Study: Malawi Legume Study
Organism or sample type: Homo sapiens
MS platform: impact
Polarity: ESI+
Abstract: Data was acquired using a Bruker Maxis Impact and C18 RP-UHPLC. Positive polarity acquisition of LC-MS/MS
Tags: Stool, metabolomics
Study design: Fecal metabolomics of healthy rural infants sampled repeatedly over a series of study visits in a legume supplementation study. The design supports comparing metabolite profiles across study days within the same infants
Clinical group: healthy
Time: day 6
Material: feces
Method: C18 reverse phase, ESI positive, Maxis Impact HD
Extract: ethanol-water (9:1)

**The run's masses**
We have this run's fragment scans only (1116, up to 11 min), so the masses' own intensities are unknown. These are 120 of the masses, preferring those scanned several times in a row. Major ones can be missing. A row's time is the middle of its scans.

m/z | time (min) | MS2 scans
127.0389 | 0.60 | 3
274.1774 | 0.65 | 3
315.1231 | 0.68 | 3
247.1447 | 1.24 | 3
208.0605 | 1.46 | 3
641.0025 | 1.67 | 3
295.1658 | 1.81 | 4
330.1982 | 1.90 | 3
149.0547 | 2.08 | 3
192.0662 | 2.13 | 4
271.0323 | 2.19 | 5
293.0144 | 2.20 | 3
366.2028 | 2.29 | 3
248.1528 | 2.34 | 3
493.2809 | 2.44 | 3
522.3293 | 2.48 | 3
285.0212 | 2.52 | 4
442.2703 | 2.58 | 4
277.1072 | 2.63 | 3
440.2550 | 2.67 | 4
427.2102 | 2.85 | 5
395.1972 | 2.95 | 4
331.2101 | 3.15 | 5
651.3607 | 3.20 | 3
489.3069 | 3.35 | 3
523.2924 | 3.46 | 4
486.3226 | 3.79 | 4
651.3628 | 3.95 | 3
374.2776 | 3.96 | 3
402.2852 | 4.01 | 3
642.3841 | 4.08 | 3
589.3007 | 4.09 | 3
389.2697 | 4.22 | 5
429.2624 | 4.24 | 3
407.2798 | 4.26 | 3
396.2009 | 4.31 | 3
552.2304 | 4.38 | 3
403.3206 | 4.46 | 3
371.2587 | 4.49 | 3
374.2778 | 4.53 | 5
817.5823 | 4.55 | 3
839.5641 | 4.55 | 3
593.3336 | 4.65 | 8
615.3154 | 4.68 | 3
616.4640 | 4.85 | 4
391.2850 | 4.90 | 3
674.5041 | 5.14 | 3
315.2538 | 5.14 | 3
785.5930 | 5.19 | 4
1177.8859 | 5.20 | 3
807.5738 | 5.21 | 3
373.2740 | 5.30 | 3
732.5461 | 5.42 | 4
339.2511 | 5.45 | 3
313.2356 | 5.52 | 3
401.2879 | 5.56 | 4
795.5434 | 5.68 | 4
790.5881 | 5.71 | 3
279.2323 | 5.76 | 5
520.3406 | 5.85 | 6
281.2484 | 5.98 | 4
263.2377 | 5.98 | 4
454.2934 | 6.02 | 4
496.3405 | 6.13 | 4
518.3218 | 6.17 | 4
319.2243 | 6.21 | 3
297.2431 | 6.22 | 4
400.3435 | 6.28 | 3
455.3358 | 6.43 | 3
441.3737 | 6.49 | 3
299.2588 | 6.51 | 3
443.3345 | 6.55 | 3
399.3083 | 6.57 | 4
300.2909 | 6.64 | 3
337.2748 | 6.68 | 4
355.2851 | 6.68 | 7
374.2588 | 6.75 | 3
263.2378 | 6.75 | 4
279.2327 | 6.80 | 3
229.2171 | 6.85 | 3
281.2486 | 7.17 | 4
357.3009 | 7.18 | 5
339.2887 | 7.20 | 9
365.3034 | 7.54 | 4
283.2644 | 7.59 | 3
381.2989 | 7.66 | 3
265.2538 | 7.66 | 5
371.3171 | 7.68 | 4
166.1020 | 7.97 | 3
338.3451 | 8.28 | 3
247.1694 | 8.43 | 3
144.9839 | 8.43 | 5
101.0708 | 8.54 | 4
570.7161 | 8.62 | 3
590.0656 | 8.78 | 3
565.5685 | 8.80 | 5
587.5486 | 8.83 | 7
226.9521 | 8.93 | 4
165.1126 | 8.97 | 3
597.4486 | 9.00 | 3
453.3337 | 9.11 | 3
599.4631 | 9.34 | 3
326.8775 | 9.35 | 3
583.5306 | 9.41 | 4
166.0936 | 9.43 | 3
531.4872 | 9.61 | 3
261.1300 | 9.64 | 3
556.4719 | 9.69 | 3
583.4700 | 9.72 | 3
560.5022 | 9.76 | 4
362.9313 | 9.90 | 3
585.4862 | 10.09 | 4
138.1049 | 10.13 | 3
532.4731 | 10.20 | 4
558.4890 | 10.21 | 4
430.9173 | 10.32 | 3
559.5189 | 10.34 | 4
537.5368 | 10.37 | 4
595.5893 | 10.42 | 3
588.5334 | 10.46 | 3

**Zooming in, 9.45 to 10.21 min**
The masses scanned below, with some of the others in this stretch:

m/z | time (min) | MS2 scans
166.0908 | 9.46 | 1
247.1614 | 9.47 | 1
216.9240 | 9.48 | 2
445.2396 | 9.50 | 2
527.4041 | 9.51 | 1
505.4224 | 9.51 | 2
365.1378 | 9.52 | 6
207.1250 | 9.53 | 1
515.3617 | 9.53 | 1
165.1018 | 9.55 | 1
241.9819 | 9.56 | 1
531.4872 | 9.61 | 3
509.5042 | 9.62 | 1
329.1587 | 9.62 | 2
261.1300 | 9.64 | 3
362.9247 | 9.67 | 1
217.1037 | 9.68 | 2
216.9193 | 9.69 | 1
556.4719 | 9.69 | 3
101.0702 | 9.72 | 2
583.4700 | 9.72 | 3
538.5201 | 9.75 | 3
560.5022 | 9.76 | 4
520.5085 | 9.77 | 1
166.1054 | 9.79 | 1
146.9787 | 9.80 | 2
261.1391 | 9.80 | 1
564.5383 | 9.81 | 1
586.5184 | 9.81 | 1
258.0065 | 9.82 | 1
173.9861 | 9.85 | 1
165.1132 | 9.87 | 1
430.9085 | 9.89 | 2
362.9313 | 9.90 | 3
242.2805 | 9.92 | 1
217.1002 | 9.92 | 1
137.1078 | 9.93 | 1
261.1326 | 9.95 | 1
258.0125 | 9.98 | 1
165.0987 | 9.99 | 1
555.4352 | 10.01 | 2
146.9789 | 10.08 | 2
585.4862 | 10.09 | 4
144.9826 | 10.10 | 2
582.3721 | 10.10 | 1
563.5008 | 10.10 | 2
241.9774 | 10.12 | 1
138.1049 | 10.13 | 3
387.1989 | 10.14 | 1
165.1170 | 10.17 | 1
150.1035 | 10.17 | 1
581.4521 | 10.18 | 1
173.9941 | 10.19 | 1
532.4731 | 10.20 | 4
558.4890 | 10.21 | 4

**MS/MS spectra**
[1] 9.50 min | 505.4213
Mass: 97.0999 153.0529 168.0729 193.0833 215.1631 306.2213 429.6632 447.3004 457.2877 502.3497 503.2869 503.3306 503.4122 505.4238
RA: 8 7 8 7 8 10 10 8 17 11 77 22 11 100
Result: Ion formula probably C30H58NaO4+. Another ion of the same compound would help confirm this.

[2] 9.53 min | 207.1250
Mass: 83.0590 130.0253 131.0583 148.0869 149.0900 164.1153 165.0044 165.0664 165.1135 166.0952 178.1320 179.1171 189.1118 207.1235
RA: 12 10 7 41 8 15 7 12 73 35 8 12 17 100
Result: Composition C10H15N4O+; not identified further. This scan alone may not settle the call. Estimated probability 0.98.
Peaks: m/z 83.0590 C4H7N2+; m/z 148.0869 C8H10N3+ (loss of C2H5NO); m/z 165.1135 C8H13N4+ (loss of C2H2O); m/z 189.1118 C10H13N4+ (loss of H2O); m/z 207.1235 precursor

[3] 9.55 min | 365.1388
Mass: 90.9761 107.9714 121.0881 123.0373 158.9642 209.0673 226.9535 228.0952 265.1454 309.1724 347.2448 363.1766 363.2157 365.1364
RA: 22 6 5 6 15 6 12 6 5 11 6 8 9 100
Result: Ion formula probably C20H22NaO5+. This scan alone may not settle the call.

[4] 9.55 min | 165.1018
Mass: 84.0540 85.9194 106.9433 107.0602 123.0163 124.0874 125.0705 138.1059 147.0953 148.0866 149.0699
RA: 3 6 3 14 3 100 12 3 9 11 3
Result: Tentative formulas, best first: C9H13N2O+, score 0.50. Top candidate: [M+H]+ of C9H12N2O. Under C9H13N2O+: fragments: 125.0705 C6H9N2O+, 107.0602 C6H7N2+.

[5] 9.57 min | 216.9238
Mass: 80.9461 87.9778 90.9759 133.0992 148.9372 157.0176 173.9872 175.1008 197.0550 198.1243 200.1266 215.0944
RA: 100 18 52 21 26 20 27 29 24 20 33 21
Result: Ion formula probably C5H4Cl3O3+. This scan alone may not settle the call.

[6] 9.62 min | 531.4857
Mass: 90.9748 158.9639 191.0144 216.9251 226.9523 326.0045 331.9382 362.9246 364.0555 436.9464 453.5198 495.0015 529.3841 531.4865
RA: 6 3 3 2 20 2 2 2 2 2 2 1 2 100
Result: Composition C32H64N2NaO2+; not identified further. Another ion of the same compound would help confirm this.

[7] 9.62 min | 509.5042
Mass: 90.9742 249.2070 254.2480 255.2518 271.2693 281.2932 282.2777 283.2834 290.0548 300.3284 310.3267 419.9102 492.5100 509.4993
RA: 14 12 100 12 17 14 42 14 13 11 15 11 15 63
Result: Likely N-[2-(tetradecanoylamino)ethyl]hexadecanamide, CCCCCCCCCCCCCCCC(=O)NCCNC(=O)CCCCCCCCCCCCC or a close isomer (C32H64N2O2, [M+H]+). This scan alone may not settle the call. Estimated probability 0.74.
Peaks: m/z 254.2480 C16H32NO+; m/z 281.2932 C18H37N2+; m/z 282.2777 C18H36NO+; m/z 509.4993 precursor

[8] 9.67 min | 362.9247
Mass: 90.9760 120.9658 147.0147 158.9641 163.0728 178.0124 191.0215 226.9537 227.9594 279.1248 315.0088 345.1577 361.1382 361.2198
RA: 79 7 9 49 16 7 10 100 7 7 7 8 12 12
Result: Reads as salt cluster ion. Estimated probability 0.80.

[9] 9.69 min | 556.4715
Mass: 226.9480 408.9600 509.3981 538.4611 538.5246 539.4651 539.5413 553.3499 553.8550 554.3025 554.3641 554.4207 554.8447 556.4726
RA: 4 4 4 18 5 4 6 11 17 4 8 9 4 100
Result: Ion formula probably C36H62NO3+. This scan alone may not settle the call.

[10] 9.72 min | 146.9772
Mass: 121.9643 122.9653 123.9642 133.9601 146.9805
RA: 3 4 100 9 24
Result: Reads as inorganic or metal-containing ion. Estimated probability 0.80.

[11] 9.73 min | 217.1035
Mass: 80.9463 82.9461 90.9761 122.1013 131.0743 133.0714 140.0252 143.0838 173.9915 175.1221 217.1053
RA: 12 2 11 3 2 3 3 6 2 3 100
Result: Reads as inorganic or metal-containing ion. This scan alone may not settle the call. Estimated probability 0.74.

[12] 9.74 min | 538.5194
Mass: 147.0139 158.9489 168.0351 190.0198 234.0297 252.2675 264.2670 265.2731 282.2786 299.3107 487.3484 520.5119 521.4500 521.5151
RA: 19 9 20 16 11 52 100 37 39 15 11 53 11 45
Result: Cer 18:1;O2/16:0, C34H67NO3, [M+H]+; ceramide by its class-specific fragments.
Peaks: m/z 252.2675 C17H34N+; m/z 264.2670 C18H34N+; m/z 282.2786 C18H36NO+; m/z 520.5119 C34H66NO2+ (loss of H2O)

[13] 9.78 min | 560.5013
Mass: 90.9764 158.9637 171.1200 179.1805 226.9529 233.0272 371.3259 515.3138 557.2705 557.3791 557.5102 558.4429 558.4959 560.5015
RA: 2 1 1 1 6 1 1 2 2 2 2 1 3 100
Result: Elutes with scan 12, and together they fit one molecule, C34H67NO3, as [M+H]+ there and [M+Na]+ here. From this scan alone: Ion formula probably C36H66NO3+. This scan alone may not settle the call.

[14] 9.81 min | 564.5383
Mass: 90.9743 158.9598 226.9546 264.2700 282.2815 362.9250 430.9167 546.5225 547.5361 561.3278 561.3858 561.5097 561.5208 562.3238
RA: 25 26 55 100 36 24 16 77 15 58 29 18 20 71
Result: Cer 18:1;O2/18:1, C36H69NO3, [M+H]+; ceramide by its class-specific fragments.
Peaks: m/z 264.2700 C18H34N+; m/z 546.5225 C36H68NO2+ (loss of H2O)

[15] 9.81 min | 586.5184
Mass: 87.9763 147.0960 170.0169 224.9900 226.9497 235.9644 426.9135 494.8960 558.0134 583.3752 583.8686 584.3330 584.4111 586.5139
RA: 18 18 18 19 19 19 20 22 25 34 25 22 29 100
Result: Elutes with scan 14, and together they fit one molecule, C36H69NO3, as [M+H]+ there and [M+Na]+ here. So this ion is probably C36H69NNaO3+.

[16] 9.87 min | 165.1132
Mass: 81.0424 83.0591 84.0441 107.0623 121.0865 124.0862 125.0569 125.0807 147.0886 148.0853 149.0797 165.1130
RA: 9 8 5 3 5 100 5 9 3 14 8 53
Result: Composition C8H13N4+; not identified further. This scan alone may not settle the call. Estimated probability 0.95.
Peaks: m/z 83.0591 C4H7N2+ (loss of C4H6N2); m/z 124.0862 C6H10N3+ (loss of C2H3N); m/z 125.0807 C5H9N4+ (loss of C3H4); m/z 165.1130 precursor

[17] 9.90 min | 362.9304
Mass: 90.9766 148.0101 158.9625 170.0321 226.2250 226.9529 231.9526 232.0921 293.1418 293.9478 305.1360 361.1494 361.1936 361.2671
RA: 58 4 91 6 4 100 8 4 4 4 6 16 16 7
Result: Reads as inorganic or metal-containing ion. This scan alone may not settle the call. Estimated probability 0.63.

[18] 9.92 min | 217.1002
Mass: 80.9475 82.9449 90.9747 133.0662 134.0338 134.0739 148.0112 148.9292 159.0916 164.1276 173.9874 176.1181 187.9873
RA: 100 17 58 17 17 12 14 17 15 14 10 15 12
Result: Reads as inorganic or metal-containing ion. This scan alone may not settle the call. Estimated probability 0.78.

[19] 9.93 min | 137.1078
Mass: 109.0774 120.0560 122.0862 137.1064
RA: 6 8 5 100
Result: Composition C8H13N2+; not identified further. This scan alone may not settle the call.

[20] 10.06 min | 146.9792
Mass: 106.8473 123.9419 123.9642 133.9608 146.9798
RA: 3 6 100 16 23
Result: Reads as inorganic or metal-containing ion. Estimated probability 0.80.

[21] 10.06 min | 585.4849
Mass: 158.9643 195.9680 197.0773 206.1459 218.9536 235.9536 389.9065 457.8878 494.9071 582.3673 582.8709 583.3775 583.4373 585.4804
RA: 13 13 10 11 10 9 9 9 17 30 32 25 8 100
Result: Composition C36H66NaO4+; not identified further. This scan alone may not settle the call. Some main peaks are unassigned, so the spectrum may be mixed.

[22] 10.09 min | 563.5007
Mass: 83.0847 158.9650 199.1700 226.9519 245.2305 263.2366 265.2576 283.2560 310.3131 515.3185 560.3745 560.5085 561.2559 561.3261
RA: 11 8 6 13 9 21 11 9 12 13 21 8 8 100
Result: Composition C36H67O4+; not identified further. This scan alone may not settle the call. Some main peaks are unassigned, so the spectrum may be mixed.

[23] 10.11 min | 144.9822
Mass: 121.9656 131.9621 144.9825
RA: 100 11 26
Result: Reads as inorganic or metal-containing ion. Estimated probability 0.80.

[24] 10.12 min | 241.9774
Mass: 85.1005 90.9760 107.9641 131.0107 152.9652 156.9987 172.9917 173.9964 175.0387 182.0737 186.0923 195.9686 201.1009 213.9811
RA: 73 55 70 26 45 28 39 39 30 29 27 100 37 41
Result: Ion formula probably C10H6Cl2NO2+. This scan alone may not settle the call.

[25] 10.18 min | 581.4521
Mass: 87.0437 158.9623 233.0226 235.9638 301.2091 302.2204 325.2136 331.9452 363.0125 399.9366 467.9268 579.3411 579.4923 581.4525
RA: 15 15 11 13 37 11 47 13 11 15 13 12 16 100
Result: Ion formula probably C36H62NaO4+. This scan alone may not settle the call.

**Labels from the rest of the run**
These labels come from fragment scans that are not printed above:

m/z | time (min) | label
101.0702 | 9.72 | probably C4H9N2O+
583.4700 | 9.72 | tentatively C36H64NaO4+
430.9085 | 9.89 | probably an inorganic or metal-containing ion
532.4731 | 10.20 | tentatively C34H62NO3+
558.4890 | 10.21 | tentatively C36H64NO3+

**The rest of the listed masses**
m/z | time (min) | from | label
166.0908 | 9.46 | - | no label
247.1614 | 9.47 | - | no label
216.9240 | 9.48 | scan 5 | tentatively C5H4Cl3O3+
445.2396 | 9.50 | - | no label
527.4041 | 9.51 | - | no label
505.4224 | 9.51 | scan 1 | tentatively C30H58NaO4+
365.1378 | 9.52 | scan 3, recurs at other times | tentatively C20H22NaO5+ (perhaps background, or a peak's tail)
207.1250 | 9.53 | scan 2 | probably C10H15N4O+
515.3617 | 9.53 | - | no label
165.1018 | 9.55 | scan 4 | no label
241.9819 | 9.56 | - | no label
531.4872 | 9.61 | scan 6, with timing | probably [M+Na]+ of the molecule that gives 509.5042 (C32H64N2O2), usually a lab contaminant
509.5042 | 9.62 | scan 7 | likely N-[2-(tetradecanoylamino)ethyl]hexadecanamide or an isomer, C32H64N2O2 [M+H]+, usually a lab contaminant
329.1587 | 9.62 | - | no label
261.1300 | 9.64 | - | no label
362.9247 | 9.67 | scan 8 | probably a salt cluster ion
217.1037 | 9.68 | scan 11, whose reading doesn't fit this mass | no label
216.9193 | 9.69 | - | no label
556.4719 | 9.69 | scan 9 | tentatively C36H62NO3+
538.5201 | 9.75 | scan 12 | Cer 18:1;O2/16:0, C34H67NO3 [M+H]+
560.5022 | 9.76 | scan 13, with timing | tentatively C36H66NO3+, though it may just be [M+Na]+ of the molecule that gives 538.5201 (Cer 18:1;O2/16:0)
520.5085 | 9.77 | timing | probably [M+H-H2O]+ of the molecule that gives 538.5201 (Cer 18:1;O2/16:0)
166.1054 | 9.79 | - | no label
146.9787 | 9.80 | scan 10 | probably an inorganic or metal-containing ion
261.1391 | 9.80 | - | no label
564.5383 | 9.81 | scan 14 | Cer 18:1;O2/18:1, C36H69NO3 [M+H]+
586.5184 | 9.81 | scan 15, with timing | probably [M+Na]+ of the molecule that gives 564.5383 (Cer 18:1;O2/18:1)
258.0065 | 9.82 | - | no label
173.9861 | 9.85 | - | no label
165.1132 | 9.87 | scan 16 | probably C8H13N4+
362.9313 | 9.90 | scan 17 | probably an inorganic or metal-containing ion
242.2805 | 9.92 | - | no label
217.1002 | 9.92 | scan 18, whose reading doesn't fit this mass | no label
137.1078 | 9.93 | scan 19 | probably C8H13N2+
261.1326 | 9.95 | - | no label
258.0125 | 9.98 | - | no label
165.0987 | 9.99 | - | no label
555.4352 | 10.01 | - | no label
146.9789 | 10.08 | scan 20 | probably an inorganic or metal-containing ion
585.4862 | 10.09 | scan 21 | probably C36H66NaO4+ (the spectrum may be mixed)
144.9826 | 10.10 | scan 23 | probably an inorganic or metal-containing ion
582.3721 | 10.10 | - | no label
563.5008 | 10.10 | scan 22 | probably C36H67O4+ (the spectrum may be mixed)
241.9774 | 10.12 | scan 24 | tentatively C10H6Cl2NO2+
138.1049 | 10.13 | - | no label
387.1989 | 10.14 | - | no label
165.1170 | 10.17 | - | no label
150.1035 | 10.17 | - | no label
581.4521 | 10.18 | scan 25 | tentatively C36H62NaO4+
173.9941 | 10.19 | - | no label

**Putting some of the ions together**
- At 9.62 min, 2 masses probably come from one molecule, likely N-[2-(tetradecanoylamino)ethyl]hexadecanamide or an isomer (C32H64N2O2), usually a lab contaminant: 509.5042 [M+H]+ and 531.4872 [M+Na]+.
- At 9.75 min, 2 masses probably come from one molecule, Cer 18:1;O2/16:0 (C34H67NO3): 538.5201 [M+H]+ and 520.5085 [M+H-H2O]+.
- At 9.81 min, 2 masses probably come from one molecule, Cer 18:1;O2/18:1 (C36H69NO3): 564.5383 [M+H]+ and 586.5184 [M+Na]+.